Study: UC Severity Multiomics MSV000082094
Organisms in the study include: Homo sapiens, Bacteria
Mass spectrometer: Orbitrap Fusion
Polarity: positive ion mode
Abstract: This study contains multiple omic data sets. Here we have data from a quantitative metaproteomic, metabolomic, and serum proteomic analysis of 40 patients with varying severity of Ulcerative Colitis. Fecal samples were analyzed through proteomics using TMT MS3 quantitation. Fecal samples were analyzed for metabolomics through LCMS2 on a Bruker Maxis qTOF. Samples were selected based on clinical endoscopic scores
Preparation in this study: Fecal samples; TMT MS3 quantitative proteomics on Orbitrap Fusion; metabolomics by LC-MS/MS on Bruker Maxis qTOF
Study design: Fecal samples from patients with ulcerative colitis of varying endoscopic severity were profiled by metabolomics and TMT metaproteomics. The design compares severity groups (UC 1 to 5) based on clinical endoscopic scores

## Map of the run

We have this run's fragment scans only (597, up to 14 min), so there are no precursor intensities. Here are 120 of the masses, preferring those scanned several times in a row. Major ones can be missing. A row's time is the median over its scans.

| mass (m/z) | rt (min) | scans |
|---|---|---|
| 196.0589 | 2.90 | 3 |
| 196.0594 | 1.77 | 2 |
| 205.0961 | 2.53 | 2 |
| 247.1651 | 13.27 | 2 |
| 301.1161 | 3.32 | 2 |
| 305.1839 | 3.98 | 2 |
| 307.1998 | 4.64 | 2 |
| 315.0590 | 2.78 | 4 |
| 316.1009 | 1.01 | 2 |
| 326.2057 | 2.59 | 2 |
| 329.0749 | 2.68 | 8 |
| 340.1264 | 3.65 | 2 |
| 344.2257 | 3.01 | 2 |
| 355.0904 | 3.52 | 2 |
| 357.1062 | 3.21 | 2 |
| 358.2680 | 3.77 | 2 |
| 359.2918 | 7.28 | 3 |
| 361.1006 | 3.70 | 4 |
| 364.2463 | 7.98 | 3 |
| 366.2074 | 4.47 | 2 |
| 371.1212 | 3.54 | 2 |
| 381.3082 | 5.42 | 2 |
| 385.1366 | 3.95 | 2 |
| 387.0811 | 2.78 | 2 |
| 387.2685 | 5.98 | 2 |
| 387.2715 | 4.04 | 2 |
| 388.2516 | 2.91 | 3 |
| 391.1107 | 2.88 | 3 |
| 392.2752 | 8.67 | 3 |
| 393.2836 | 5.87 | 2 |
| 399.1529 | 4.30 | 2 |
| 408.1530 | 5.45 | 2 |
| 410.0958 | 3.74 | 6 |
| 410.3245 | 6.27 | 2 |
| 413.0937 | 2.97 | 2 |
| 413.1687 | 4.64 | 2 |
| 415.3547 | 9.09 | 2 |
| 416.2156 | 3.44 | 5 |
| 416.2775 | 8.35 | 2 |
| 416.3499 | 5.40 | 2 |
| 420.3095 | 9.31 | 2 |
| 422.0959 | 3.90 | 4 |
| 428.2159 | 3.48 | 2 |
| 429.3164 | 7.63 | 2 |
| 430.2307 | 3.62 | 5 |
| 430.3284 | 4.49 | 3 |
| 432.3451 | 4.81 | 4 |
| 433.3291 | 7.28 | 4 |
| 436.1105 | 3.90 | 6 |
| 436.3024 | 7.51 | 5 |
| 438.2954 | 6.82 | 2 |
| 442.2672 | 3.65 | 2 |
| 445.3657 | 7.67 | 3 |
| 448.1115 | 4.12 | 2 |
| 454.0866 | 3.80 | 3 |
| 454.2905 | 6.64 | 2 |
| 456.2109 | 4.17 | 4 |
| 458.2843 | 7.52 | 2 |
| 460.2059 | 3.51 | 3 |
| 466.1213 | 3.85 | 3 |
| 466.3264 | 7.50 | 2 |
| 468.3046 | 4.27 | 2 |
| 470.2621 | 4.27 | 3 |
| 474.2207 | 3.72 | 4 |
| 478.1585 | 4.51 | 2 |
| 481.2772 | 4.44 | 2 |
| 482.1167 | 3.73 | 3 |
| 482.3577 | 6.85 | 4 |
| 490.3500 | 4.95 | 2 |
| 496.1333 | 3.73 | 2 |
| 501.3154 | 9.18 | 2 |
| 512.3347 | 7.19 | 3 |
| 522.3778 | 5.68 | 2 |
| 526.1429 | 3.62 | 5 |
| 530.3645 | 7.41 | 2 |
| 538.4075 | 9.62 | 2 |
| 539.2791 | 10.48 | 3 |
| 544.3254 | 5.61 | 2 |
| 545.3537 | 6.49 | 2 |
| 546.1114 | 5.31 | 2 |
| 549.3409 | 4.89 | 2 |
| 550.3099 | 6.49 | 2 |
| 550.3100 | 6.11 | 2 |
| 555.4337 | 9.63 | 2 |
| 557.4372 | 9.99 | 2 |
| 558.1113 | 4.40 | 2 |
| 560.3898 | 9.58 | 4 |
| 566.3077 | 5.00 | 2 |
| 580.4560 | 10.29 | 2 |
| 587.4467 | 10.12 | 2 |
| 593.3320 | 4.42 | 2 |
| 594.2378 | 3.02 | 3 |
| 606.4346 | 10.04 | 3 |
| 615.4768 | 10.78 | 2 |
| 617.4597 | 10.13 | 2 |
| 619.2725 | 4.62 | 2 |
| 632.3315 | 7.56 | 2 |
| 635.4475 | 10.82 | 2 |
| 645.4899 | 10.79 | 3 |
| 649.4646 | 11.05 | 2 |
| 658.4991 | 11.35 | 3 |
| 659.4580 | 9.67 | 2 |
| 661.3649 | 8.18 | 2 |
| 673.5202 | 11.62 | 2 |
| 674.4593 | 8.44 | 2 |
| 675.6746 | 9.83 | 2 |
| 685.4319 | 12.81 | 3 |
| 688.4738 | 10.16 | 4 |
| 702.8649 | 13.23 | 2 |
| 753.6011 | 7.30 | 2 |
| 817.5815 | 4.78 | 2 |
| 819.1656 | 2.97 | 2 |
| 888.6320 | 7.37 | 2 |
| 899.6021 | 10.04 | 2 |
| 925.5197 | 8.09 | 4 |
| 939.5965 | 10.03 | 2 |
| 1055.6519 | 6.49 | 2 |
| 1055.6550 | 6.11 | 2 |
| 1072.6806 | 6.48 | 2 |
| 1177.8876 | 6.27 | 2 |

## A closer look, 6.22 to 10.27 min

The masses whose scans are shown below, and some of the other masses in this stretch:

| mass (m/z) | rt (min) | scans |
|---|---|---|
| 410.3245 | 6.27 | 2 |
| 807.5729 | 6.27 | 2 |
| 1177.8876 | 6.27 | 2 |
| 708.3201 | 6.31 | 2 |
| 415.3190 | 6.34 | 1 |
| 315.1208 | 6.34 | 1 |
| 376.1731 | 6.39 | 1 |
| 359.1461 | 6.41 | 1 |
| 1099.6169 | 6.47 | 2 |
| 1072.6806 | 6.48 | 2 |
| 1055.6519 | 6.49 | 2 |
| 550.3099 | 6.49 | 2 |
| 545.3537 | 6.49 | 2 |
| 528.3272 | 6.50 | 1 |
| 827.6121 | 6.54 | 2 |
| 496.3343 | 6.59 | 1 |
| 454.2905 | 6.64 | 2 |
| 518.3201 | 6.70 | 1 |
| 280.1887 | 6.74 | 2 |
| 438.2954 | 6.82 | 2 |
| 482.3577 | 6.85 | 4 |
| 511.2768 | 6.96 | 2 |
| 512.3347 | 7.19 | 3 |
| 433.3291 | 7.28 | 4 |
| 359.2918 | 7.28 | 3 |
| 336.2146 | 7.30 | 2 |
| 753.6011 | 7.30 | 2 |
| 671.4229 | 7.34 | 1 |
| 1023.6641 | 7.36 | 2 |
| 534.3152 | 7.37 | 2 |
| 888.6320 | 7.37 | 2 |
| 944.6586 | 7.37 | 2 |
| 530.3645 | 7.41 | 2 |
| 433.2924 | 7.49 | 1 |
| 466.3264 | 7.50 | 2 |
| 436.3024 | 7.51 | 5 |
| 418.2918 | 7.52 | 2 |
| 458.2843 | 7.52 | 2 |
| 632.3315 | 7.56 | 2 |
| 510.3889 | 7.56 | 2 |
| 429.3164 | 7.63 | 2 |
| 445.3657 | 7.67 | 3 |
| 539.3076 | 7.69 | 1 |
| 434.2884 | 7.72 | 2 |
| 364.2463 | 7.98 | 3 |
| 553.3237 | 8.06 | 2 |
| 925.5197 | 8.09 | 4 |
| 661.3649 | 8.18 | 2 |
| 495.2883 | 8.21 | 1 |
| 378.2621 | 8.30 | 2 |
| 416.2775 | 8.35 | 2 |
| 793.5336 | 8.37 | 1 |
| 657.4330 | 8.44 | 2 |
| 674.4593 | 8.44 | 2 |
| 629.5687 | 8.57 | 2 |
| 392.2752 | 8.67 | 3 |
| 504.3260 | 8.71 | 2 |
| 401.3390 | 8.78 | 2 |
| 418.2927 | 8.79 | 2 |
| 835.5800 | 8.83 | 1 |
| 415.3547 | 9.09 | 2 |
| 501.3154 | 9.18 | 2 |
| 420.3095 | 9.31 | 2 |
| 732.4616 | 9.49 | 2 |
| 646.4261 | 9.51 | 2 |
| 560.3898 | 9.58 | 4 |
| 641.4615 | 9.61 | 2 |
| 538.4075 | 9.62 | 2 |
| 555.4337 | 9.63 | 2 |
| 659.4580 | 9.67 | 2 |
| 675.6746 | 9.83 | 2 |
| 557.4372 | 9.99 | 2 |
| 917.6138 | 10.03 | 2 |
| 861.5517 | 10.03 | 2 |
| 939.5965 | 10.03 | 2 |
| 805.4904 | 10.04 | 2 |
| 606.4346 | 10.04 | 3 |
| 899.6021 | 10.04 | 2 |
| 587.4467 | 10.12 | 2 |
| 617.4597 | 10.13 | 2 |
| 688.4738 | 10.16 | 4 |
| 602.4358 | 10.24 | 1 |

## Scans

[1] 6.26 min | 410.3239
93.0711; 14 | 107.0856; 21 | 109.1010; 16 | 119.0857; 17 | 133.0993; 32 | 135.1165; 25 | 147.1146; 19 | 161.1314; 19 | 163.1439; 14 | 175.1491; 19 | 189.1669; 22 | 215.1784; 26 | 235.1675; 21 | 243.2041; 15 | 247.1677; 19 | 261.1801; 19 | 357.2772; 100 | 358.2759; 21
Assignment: Ion formula C24H44NO4+; adduct and structure open. Estimated probability 1.00. Class: Steroids and steroid derivatives.
Annotated peaks: m/z 107.0856 C8H11+ | m/z 109.1010 C8H13+ | m/z 119.0857 C9H11+ | m/z 133.0993 C10H13+ | m/z 135.1165 C10H15+ | m/z 161.1314 C12H17+ | m/z 215.1784 C16H23+ | m/z 235.1675 C15H23O2+ | m/z 357.2772 C24H37O2+ | m/z 358.2759 C23H36NO2+

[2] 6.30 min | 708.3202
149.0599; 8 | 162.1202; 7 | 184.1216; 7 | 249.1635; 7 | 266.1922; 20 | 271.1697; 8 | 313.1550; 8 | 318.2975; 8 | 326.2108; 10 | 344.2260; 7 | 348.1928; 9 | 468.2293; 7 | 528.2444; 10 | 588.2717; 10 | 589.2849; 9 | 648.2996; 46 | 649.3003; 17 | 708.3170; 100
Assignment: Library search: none. Formula: undetermined. Mass differences fit C2H4O2 to 648.2996.

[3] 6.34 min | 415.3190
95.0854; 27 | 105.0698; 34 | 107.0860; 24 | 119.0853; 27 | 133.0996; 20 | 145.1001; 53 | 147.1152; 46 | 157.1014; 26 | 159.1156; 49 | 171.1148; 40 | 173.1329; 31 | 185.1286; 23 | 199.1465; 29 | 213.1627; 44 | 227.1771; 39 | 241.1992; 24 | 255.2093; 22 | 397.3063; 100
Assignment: Putatively trihydroxycholestanoic acid (C27H46O5, [M+H-2H2O]+): C1(O)CCC2(C)C(C1)CC(O)C1C2CC(O)C2(C)C(C(C)CCCC(C)C(=O)O)CCC12.
Annotated peaks: m/z 95.0854 C7H11+ | m/z 105.0698 C8H9+ | m/z 107.0860 C8H11+ | m/z 119.0853 C9H11+ | m/z 133.0996 C10H13+ | m/z 145.1001 C11H13+ | m/z 147.1152 C11H15+ | m/z 157.1014 C12H13+ | m/z 159.1156 C12H15+ | m/z 171.1148 C13H15+ | m/z 173.1329 C13H17+ | m/z 199.1465 C15H19+ | m/z 213.1627 C16H21+ | m/z 227.1771 C17H23+ | m/z 255.2093 C19H27+ | m/z 397.3063 C27H41O2+

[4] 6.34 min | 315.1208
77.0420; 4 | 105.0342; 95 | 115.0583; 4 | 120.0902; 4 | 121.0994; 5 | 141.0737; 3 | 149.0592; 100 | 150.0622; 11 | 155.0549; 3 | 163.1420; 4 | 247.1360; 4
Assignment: [M+H]+ of C18H18O5, probably Diethylene glycol dibenzoate, O=C(OCCOCCOC(=O)c1ccccc1)c1ccccc1. Estimated probability 0.82.
Annotated peaks: m/z 105.0342 C7H5O+ benzoyl | m/z 121.0994 C9H13+ | m/z 149.0592 C9H9O2+
Ranked candidates for C18H18O5 [M+H]+: Diethylene glycol dibenzoate, O=C(OCCOCCOC(=O)c1ccccc1)c1ccccc1: 0.82 | not listed: 0.18

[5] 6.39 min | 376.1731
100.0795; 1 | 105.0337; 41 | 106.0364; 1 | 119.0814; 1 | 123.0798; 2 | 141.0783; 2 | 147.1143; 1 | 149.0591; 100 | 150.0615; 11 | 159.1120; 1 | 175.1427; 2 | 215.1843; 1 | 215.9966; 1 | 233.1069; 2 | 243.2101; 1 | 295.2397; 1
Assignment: [M+NH4]+ of C20H22O6: Triethylene glycol dibenzoate, O=C(OCCOCCOCCOC(=O)c1ccccc1)c1ccccc1. Estimated probability 0.97. Class: Benzene and substituted derivatives.
Annotated peaks: m/z 105.0337 C7H5O+ benzoyl | m/z 149.0591 C9H9O2+
Ranked candidates for C20H22O6 [M+NH4]+: Triethylene glycol dibenzoate, O=C(OCCOCCOCCOC(=O)c1ccccc1)c1ccccc1: 0.97 | not listed: 0.03

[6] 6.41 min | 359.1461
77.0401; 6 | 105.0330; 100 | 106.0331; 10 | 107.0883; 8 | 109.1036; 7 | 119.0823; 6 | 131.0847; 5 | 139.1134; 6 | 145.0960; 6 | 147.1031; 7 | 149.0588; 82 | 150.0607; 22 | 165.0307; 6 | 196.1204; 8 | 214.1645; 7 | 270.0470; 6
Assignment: Elutes with scan 5, and together they fit one molecule, C20H22O6, as [M+NH4]+ there and [M+H]+ here. [M+H]+ of C20H22O6, probably Triethylene glycol dibenzoate, O=C(OCCOCCOCCOC(=O)c1ccccc1)c1ccccc1. A better scan would help confirm this. Estimated probability 0.73.
Annotated peaks: m/z 105.0330 C7H5O+ benzoyl | m/z 131.0847 C10H11+ | m/z 149.0588 C9H9O2+
Ranked candidates for C20H22O6 [M+H]+: Triethylene glycol dibenzoate, O=C(OCCOCCOCCOC(=O)c1ccccc1)c1ccccc1: 0.73 | 2-[2-[2-(2-benzoyloxyethoxy)ethoxy]ethyl]benzoic acid, O=C(OCCOCCOCCc1ccccc1C(=O)O)c1ccccc1: 0.03 | not listed: 0.24

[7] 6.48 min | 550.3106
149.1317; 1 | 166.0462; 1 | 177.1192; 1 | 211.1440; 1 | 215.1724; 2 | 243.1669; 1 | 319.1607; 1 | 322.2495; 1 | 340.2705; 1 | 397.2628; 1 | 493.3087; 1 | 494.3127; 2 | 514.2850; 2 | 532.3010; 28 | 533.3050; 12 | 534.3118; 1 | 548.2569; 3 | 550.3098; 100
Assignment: Tentative composition C31H45NNaO6+. Estimated probability 0.75.
Annotated peaks: m/z 532.3010 C31H43NNaO5+ | m/z 550.3098 C31H45NNaO6+ precursor
Ranked candidates for C31H45NO6 [M+Na]+: CC(CCC(=O)Nc1ccc(O)c(C(=O)O)c1)C1CCC2C3CCC4CC(O)CCC4(C)C3CC(O)C12C (in silico): 0.14 | not listed: 0.86

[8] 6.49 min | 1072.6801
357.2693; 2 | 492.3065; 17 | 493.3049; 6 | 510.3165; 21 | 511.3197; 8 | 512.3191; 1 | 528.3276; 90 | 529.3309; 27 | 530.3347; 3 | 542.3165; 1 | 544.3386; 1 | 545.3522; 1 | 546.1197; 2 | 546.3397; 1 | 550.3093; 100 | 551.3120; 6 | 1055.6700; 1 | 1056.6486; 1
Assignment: Tentative composition C62H94N3O12+. Another ion of the same compound would help confirm this. Much of the strong signal is not assigned to this ion.

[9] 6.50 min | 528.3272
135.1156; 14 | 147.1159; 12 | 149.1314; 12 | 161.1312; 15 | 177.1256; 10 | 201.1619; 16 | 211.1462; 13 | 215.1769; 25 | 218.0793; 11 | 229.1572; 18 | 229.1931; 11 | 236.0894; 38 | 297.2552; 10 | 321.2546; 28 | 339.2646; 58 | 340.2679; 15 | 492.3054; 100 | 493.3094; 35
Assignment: Ion formula C31H46NO6+; adduct and structure open. Estimated probability 0.94. Class: Steroids and steroid derivatives. A better scan would help confirm this.
Annotated peaks: m/z 135.1156 C10H15+ | m/z 147.1159 C11H15+ | m/z 149.1314 C11H17+ | m/z 161.1312 C12H17+ | m/z 177.1256 C12H17O+ | m/z 201.1619 C15H21+ | m/z 211.1462 C16H19+ | m/z 215.1769 C16H23+ | m/z 218.0793 C12H12NO3+ | m/z 229.1572 C16H21O+ | m/z 229.1931 C17H25+ | m/z 236.0894 C12H14NO4+ | m/z 297.2552 C22H33+ | m/z 321.2546 C24H33+ | m/z 339.2646 C24H35O+ | m/z 492.3054 C31H42NO4+

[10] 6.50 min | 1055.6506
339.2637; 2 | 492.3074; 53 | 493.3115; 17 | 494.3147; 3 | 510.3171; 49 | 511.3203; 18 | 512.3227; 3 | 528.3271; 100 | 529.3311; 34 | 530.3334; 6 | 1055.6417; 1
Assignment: Ion formula C62H91N2O12+; adduct and structure open.

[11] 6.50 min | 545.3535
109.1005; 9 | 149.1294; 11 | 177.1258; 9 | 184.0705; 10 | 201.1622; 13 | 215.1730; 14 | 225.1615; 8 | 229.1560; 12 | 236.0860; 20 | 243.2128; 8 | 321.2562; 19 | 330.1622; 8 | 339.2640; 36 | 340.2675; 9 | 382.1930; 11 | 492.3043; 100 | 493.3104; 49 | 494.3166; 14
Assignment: Ion formula C31H49N2O6+; adduct and structure open. A better scan would help confirm this.

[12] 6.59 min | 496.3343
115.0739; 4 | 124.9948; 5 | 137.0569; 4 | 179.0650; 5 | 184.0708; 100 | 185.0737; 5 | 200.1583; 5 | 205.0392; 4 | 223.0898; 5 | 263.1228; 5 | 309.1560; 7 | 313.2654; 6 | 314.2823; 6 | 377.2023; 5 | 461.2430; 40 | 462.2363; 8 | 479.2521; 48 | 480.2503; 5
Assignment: Tentative composition C24H51NO7P+. Estimated probability 0.71.
Annotated peaks: m/z 115.0739 C6H11O2+ | m/z 314.2823 C22H36N+

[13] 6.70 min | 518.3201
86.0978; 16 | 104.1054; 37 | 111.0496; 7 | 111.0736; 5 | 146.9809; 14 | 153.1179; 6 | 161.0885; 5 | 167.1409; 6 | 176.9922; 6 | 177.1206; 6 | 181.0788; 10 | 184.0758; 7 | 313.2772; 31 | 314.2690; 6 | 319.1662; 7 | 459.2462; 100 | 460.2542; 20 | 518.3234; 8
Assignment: Lipid LPC 16:0 (C24H50NO7P, [M+Na]+); chains and positions are not fixed. Estimated probability 0.94.
Annotated peaks: m/z 104.1054 C5H14NO+ | m/z 146.9809 C2H5NaO4P+ | m/z 167.1409 C9H20NaO+ | m/z 176.9922 C3H7NaO5P+ | m/z 184.0758 C12H10NO+ | m/z 314.2690 C18H36NO3+ | m/z 319.1662 C15H28O5P+ | m/z 459.2462 C21H41NaO7P+ | m/z 518.3234 C24H50NNaO7P+ precursor

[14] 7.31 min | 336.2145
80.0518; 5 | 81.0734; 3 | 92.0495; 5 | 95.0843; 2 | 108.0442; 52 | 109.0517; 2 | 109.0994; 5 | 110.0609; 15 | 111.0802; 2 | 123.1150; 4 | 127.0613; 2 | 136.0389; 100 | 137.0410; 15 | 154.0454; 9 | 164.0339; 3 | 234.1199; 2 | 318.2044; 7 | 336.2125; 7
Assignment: Ion formula C19H30NO4+; adduct and structure open. Estimated probability 1.00. Class: Benzene and substituted derivatives.
Annotated peaks: m/z 92.0495 C6H6N+ | m/z 108.0442 C6H6NO+ | m/z 109.0994 C8H13+ | m/z 110.0609 C6H8NO+ | m/z 123.1150 C9H15+ | m/z 136.0389 C7H6NO2+ | m/z 318.2044 C19H28NO3+ | m/z 336.2125 C19H30NO4+ precursor

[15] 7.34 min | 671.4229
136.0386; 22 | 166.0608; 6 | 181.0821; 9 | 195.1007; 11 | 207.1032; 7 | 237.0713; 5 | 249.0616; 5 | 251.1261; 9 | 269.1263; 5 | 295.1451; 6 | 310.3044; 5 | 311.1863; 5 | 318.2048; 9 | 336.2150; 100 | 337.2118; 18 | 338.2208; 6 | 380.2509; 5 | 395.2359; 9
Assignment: Ion formula C38H59N2O8+; adduct and structure open. A better scan would help confirm this. Estimated probability 0.97.
Annotated peaks: m/z 136.0386 C7H6NO2+ | m/z 181.0821 C5H13N2O5+ | m/z 195.1007 C11H15O3+ | m/z 237.0713 C7H13N2O7+ | m/z 251.1261 C14H19O4+ | m/z 269.1263 C16H17N2O2+ | m/z 318.2048 C19H28NO3+ | m/z 336.2150 C19H30NO4+ | m/z 337.2118 C18H29N2O4+ | m/z 395.2359 C17H35N2O8+

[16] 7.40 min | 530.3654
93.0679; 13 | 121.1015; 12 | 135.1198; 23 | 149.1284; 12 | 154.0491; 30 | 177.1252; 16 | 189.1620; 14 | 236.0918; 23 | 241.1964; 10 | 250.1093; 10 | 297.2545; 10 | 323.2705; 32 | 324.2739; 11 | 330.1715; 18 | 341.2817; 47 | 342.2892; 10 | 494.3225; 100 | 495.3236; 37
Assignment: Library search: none. Formula: undetermined. Fragments with one fitting formula: 121.1015 C9H13+.

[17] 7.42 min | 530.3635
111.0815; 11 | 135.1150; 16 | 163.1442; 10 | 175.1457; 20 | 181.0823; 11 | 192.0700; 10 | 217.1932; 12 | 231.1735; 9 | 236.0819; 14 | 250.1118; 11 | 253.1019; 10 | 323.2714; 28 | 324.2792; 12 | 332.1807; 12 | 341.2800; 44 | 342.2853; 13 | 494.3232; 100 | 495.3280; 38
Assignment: Tentative composition C31H49N2O5+. The selected precursor is its M+1 isotope peak. Estimated probability 0.57.

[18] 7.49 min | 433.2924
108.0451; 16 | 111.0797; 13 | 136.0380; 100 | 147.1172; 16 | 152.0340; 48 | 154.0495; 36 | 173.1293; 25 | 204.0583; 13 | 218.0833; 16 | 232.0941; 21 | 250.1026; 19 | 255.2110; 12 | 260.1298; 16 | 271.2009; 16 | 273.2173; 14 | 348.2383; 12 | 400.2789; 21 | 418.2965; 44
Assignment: Ion formula C26H41O5+; adduct and structure open. Another ion of the same compound would help confirm this. Much of the strong signal is not assigned to this ion.

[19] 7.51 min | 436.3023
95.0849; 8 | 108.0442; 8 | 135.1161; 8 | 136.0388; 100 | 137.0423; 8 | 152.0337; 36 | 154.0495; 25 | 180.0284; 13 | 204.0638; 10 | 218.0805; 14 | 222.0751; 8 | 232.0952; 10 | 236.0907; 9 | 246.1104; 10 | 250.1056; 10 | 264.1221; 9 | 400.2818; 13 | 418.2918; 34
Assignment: Ion formula C25H42NO5+; adduct and structure open. Estimated probability 1.00. Class: Benzene and substituted derivatives.
Annotated peaks: m/z 95.0849 C7H11+ | m/z 108.0442 C6H6NO+ | m/z 135.1161 C10H15+ | m/z 136.0388 C7H6NO2+ | m/z 152.0337 C7H6NO3+ | m/z 154.0495 C7H8NO3+ | m/z 180.0284 C8H6NO4+ | m/z 204.0638 C11H10NO3+ | m/z 218.0805 C12H12NO3+ | m/z 222.0751 C11H12NO4+ | m/z 232.0952 C13H14NO3+ | m/z 236.0907 C12H14NO4+ | m/z 250.1056 C13H16NO4+ | m/z 264.1221 C14H18NO4+ | m/z 400.2818 C25H38NO3+ | m/z 418.2918 C25H40NO4+

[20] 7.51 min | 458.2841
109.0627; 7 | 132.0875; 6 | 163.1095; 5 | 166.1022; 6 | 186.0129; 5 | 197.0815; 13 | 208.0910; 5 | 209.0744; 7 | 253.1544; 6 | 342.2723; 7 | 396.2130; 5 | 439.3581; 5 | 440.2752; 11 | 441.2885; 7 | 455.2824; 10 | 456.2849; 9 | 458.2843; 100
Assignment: Ion formula C25H41NNaO5+; adduct and structure open. Another ion of the same compound would help confirm this.

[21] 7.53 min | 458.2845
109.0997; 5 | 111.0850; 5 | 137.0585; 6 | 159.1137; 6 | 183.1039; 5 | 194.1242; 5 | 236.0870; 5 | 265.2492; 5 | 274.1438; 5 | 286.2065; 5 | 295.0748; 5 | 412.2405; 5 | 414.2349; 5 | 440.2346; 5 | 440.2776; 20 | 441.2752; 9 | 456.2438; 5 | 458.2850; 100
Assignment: Ion C25H41NNaO5+, likely [M+Na]+ of C25H41NO5; structure open. Estimated probability 0.93. Class: Benzene and substituted derivatives. Another ion of the same compound would help confirm this.
Annotated peaks: m/z 137.0585 C8H9O2+ | m/z 236.0870 C10H15NNaO4+ | m/z 265.2492 C16H34NaO+ | m/z 274.1438 C16H20NO3+ | m/z 440.2776 C25H39NNaO4+ | m/z 458.2850 C25H41NNaO5+ precursor

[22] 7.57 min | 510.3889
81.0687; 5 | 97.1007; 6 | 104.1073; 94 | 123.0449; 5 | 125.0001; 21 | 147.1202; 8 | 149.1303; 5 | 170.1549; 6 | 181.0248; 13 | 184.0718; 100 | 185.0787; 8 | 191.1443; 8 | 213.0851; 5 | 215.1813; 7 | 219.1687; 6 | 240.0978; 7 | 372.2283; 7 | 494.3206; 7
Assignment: Ion C26H57NO6P+, likely [M+H]+ of C26H56NO6P; structure open. Estimated probability 0.98.
Annotated peaks: m/z 81.0687 C6H9+ | m/z 97.1007 C7H13+ | m/z 104.1073 C5H14NO+ | m/z 123.0449 C7H7O2+ | m/z 125.0001 C2H6O4P+ | m/z 181.0248 C5H10O5P+ | m/z 184.0718 C5H15NO4P+ | m/z 240.0978 C8H19NO5P+

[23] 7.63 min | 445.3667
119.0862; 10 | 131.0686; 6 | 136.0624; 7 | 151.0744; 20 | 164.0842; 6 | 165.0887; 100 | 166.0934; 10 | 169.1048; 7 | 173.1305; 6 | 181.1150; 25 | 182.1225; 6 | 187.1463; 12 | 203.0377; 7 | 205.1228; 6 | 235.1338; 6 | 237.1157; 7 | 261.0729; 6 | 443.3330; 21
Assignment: Tentative composition C29H49O3+. Much of the strong signal is not assigned to this ion.

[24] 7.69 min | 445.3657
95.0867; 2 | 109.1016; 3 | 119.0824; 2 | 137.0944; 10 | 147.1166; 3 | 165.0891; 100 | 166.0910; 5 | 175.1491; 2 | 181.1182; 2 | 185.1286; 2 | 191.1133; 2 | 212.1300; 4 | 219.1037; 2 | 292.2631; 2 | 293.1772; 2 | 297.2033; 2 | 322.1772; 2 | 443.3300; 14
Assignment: Ion C29H49O3+, likely [M+H]+ of C29H48O3; structure open. Estimated probability 0.81. Class: Prenol lipids.
Annotated peaks: m/z 137.0944 C9H13O+ | m/z 165.0891 C10H13O2+
Ranked candidates for C29H48O3 [M+H]+: Cc1c(C)c2c(c(C)c1O)CCC(C)(CCCC(C)CCCC(C)CCCC(C)C=O)O2 (in silico): 0.08 | Cc1c(C)c2c(c(C)c1O)CC(=O)C(C)(CCCC(C)CCCC(C)CCCC(C)C)O2: 0.04 | Cc1c(C)c2c(c(C)c1O)CCC(C)(CCCC(C)CCCC(C)CCCC1(C)CO1)O2 (in silico): 0.04 | not listed: 0.84

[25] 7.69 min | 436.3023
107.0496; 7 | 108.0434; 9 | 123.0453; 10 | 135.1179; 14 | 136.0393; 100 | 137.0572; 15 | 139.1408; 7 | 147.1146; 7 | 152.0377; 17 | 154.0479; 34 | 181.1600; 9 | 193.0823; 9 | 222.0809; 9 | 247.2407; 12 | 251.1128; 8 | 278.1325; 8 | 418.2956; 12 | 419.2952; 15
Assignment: Elutes with scan 21, and the two masses fit one molecule, C25H41NO5, as [M+Na]+ there and [M+H]+ here. The ion is then C25H42NO5+.
Annotated peaks: m/z 107.0496 C7H7O+ | m/z 108.0434 C6H6NO+ | m/z 136.0393 C7H6NO2+ | m/z 247.2407 C18H31+ | m/z 418.2956 C25H40NO4+
Ranked candidates for C25H41NO5 [M+H]+: CCCCCCC(O)CCCCCCCCCCC(=O)Nc1ccc(O)c(C(=O)O)c1 (in silico): 0.19 | not listed: 0.81

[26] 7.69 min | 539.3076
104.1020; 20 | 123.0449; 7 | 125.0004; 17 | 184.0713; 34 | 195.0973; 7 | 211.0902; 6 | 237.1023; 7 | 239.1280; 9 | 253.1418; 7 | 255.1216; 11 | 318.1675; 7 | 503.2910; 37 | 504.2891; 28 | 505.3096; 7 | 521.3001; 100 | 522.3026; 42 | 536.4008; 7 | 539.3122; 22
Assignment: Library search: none. Formula: undetermined. Mass differences fit H2O to 521.3001, 2 H2O to 503.2910. Fragments with one fitting formula: 123.0449 C7H7O2+.

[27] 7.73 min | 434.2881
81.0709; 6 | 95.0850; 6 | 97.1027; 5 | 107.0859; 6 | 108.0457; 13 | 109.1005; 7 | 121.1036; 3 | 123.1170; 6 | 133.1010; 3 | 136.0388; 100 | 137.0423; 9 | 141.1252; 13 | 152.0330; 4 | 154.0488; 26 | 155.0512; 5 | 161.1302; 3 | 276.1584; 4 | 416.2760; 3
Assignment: Ion C25H40NO5+, likely [M+H]+ of C25H39NO5; structure open. Estimated probability 0.96. Class: Benzene and substituted derivatives.
Annotated peaks: m/z 81.0709 C6H9+ | m/z 95.0850 C7H11+ | m/z 107.0859 C8H11+ | m/z 109.1005 C8H13+ | m/z 123.1170 C9H15+ | m/z 136.0388 C7H6NO2+ | m/z 154.0488 C7H8NO3+

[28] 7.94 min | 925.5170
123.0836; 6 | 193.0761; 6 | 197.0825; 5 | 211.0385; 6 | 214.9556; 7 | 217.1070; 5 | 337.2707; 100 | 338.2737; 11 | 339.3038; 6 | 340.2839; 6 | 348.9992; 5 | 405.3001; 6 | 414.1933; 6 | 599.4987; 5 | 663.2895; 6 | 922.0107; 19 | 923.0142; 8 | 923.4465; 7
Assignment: [M+H]+ of C45H82O15P2; a weak lead is CCCCCC=CCC=CCCCCCCCC(=O)OCC(O)COP(=O)(O)OCC(O)COP(=O)(O)OCC(O)COC(=O)CCCCCCCC=CCC=CCCCCC or something close to it. Estimated probability 0.59. Class: Glycerophospholipids.
Annotated peaks: m/z 211.0385 C13H7O3+ | m/z 217.1070 C10H17O5+ | m/z 337.2707 C21H37O3+ | m/z 339.3038 C25H39+ | m/z 599.4987 C39H67O4+ | m/z 663.2895 C27H53O14P2+
Ranked candidates for C45H82O15P2 [M+H]+: CCCCCC=CCC=CCCCCCCCC(=O)OCC(O)COP(=O)(O)OCC(O)COP(=O)(O)OCC(O)COC(=O)CCCCCCCC=CCC=CCCCCC: 0.45 | DLCL 36:4, CCCCCC=CC=CCCCCCCCCC(=O)OCC(O)COP(=O)(O)OCC(O)COP(=O)(O)OCC(O)COC(=O)CCCCCCCCC=CC=CCCCCC: 0.05 | not listed: 0.50

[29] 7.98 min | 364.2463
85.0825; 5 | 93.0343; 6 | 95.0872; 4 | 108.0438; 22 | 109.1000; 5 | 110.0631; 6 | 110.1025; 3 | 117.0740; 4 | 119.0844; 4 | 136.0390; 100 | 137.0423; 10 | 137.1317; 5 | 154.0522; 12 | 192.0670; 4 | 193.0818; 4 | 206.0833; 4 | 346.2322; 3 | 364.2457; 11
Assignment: Tentative composition C21H34NO4+. This spectrum alone may not be enough to confirm it. Estimated probability 0.57.
Annotated peaks: m/z 93.0343 C6H5O+ | m/z 108.0438 C6H6NO+ | m/z 109.1000 C8H13+ | m/z 119.0844 C9H11+ | m/z 136.0390 C7H6NO2+ | m/z 137.1317 C10H17+ | m/z 364.2457 C21H34NO4+ precursor
Ranked candidates for C21H33NO4 [M+H]+: 2-hydroxy-5-(tetradecanoylamino)benzoic acid, CCCCCCCCCCCCCC(=O)Nc1ccc(O)c(C(=O)O)c1: 0.40 | not listed: 0.60

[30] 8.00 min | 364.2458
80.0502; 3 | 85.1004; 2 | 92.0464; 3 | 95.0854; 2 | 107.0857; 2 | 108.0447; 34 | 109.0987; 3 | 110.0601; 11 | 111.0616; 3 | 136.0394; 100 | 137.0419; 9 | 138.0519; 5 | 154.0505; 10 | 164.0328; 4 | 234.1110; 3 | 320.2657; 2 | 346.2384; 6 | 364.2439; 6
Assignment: Ion formula C21H34NO4+; adduct and structure open. Estimated probability 1.00. Class: Benzene and substituted derivatives.
Annotated peaks: m/z 108.0447 C6H6NO+ | m/z 110.0601 C6H8NO+ | m/z 136.0394 C7H6NO2+ | m/z 154.0505 C7H8NO3+ | m/z 346.2384 C21H32NO3+ | m/z 364.2439 C21H34NO4+ precursor

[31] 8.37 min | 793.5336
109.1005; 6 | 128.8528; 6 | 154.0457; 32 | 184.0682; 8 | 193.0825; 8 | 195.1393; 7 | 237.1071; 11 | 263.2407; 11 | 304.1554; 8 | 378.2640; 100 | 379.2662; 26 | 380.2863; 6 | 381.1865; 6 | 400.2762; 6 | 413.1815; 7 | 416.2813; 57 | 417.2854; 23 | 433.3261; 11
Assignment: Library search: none. Formula: undetermined.

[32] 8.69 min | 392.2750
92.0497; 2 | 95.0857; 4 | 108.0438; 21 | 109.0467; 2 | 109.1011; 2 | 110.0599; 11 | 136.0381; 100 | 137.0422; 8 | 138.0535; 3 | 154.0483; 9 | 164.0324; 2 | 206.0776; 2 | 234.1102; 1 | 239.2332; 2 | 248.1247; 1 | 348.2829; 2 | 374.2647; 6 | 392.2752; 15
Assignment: [M+H]+ of C23H37NO4; probably 5-(hexadecanoylamino)-2-hydroxybenzoic acid, CCCCCCCCCCCCCCCC(=O)Nc1ccc(O)c(C(=O)O)c1 or a near isomer. Estimated probability 0.75. Class: Benzene and substituted derivatives.
Annotated peaks: m/z 108.0438 C6H6NO+ | m/z 110.0599 C6H8NO+ | m/z 136.0381 C7H6NO2+ | m/z 154.0483 C7H8NO3+ | m/z 374.2647 C23H36NO3+ | m/z 392.2752 C23H38NO4+ precursor

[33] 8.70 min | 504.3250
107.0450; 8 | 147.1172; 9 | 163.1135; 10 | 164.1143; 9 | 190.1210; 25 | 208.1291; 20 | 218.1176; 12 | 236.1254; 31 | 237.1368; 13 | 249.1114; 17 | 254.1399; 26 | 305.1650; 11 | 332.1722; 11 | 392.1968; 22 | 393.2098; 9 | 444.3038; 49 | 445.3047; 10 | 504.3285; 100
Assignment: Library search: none. Formula: undetermined. Mass differences fit C2H4O2 to 444.3038. Fragments with one fitting formula: 147.1172 C11H15+.

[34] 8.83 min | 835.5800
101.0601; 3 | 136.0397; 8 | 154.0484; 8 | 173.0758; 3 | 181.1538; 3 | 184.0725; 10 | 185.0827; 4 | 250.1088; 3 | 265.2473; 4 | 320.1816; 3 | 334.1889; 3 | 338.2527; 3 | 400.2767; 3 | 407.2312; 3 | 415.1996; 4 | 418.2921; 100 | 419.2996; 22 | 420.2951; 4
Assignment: Ion C50H79N2O8+, likely [2M+H]+ of C25H39NO4; structure open. Another ion of the same compound would help confirm this. Estimated probability 0.74.
Annotated peaks: m/z 136.0397 C7H6NO2+ | m/z 154.0484 C7H8NO3+ | m/z 415.1996 C26H27N2O3+ | m/z 418.2921 C25H40NO4+ | m/z 419.2996 C22H43O7+

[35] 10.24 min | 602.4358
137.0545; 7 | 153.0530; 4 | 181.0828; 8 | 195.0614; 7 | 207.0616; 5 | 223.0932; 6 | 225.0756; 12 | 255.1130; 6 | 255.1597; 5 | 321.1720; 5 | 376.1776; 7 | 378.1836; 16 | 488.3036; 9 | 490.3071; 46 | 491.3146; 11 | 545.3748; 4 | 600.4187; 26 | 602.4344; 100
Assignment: Tentative composition C34H61NNaO6+.

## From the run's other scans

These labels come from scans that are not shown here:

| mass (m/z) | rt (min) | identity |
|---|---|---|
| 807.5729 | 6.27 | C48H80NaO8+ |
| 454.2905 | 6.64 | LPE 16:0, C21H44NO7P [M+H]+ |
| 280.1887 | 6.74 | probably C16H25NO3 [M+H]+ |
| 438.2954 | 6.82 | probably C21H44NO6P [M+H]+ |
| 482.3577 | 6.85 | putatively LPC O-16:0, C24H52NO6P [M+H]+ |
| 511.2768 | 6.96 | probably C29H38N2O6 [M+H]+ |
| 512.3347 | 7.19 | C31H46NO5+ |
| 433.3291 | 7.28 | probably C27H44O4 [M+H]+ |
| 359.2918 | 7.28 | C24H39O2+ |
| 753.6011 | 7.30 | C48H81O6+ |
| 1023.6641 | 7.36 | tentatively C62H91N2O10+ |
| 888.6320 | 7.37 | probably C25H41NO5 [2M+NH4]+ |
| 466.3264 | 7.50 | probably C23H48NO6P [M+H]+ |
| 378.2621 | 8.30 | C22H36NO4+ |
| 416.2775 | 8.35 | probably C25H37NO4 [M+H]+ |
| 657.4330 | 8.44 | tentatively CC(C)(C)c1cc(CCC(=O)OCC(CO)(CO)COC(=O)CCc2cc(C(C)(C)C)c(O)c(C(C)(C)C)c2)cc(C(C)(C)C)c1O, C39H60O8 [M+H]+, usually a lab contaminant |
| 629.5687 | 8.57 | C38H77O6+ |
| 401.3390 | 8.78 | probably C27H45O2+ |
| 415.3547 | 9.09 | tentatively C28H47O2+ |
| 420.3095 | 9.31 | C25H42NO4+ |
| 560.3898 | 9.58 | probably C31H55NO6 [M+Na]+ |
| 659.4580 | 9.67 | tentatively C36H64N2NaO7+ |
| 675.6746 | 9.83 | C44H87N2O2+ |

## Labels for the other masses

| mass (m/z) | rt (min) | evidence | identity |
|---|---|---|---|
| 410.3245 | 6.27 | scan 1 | C24H44NO4+ |
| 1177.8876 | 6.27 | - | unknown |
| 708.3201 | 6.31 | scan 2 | unknown |
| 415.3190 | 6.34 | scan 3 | putatively trihydroxycholestanoic acid, C27H46O5 [M+H-2H2O]+ |
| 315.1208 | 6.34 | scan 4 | likely Diethylene glycol dibenzoate, C18H18O5 [M+H]+, usually a lab contaminant |
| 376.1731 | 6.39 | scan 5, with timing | probably [M+NH4]+ of the molecule that gives 359.1461 (likely Triethylene glycol dibenzoate), usually a lab contaminant |
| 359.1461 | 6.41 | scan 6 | likely Triethylene glycol dibenzoate, C20H22O6 [M+H]+, usually a lab contaminant |
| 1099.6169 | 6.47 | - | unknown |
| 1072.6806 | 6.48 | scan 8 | tentatively C62H94N3O12+ (the spectrum may be mixed) |
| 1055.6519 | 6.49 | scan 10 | probably C62H91N2O12+ |
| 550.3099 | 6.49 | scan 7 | tentatively C31H45NNaO6+ |
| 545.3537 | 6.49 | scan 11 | probably C31H49N2O6+ |
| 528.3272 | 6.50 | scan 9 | probably C31H46NO6+ |
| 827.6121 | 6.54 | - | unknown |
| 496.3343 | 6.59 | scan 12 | tentatively C24H51NO7P+ |
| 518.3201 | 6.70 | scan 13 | LPC 16:0, C24H50NO7P [M+Na]+ |
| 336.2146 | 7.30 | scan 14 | C19H30NO4+ |
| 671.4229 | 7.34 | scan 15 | probably C38H59N2O8+ |
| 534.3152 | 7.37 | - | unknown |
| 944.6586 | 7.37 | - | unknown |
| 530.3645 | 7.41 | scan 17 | perhaps an isotope peak of C31H49N2O5+ |
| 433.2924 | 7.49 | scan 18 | probably C26H41O5+ (the spectrum may be mixed) |
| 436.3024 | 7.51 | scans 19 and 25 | probably C25H41NO5 [M+H]+ |
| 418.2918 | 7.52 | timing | probably [M+H-H2O]+ of the molecule that gives 436.3024 (C25H41NO5) |
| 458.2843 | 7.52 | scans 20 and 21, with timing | probably [M+Na]+ of the molecule that gives 436.3024 (C25H41NO5) |
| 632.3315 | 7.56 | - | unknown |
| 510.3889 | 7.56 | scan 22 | probably C26H56NO6P [M+H]+ |
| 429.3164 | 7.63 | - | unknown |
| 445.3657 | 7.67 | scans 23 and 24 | probably C29H48O3 [M+H]+ |
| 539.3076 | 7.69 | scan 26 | unknown |
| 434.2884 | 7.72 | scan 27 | probably C25H39NO5 [M+H]+ |
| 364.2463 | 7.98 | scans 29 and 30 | tentatively C21H34NO4+ |
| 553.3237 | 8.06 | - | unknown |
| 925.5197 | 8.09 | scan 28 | tentatively CCCCCC=CCC=CCCCCCCCC(=O)OCC(O)COP(=O)(O)OCC(O)COP(=O)(O)OCC(O)COC(=O)CCCCCCCC=CCC=CCCCCC or an isomer, C45H82O15P2 [M+H]+ |
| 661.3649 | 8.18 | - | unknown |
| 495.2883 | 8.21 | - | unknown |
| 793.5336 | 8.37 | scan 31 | unknown |
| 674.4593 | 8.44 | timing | probably [M+NH4]+ of the molecule that gives 657.4330 (C39H60O8), usually a lab contaminant |
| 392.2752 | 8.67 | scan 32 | likely 5-(hexadecanoylamino)-2-hydroxybenzoic acid or an isomer, C23H37NO4 [M+H]+ |
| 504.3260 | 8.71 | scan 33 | unknown |
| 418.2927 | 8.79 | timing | probably [M+H]+ of the molecule that gives 835.5800 (C25H39NO4) |
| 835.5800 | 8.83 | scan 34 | probably C25H39NO4 [2M+H]+ |
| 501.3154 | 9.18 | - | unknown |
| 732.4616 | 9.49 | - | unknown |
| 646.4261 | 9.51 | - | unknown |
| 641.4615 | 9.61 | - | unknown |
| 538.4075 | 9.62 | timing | probably [M+H]+ of the molecule that gives 560.3898 (C31H55NO6) |
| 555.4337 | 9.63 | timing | probably [M+NH4]+ of the molecule that gives 560.3898 (C31H55NO6) |
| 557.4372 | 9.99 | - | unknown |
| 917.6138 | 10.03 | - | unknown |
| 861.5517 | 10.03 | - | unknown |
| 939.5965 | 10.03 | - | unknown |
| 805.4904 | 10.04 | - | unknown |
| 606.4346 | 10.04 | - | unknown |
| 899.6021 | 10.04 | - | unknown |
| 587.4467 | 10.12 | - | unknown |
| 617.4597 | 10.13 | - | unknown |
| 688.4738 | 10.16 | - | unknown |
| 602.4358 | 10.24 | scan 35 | tentatively C34H61NNaO6+ |

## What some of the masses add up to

- At 6.41 min, 2 masses probably come from one molecule, likely Triethylene glycol dibenzoate (C20H22O6), usually a lab contaminant: 359.1461 [M+H]+ and 376.1731 [M+NH4]+.
- At 7.51 min, 3 masses probably come from one molecule, C25H41NO5: 436.3024 [M+H]+, 458.2843 [M+Na]+ and 418.2918 [M+H-H2O]+.
- At 8.44 min, 2 masses probably come from one molecule, tentatively CC(C)(C)c1cc(CCC(=O)OCC(CO)(CO)COC(=O)CCc2cc(C(C)(C)C)c(O)c(C(C)(C)C)c2)cc(C(C)(C)C)c1O (C39H60O8), usually a lab contaminant: 657.4330 [M+H]+ and 674.4593 [M+NH4]+.
- At 8.83 min, 2 masses probably come from one molecule, C25H39NO4: 835.5800 [2M+H]+ and 418.2927 [M+H]+.
- At 9.58 min, 3 masses probably come from one molecule, C31H55NO6: 560.3898 [M+Na]+, 538.4075 [M+H]+ and 555.4337 [M+NH4]+.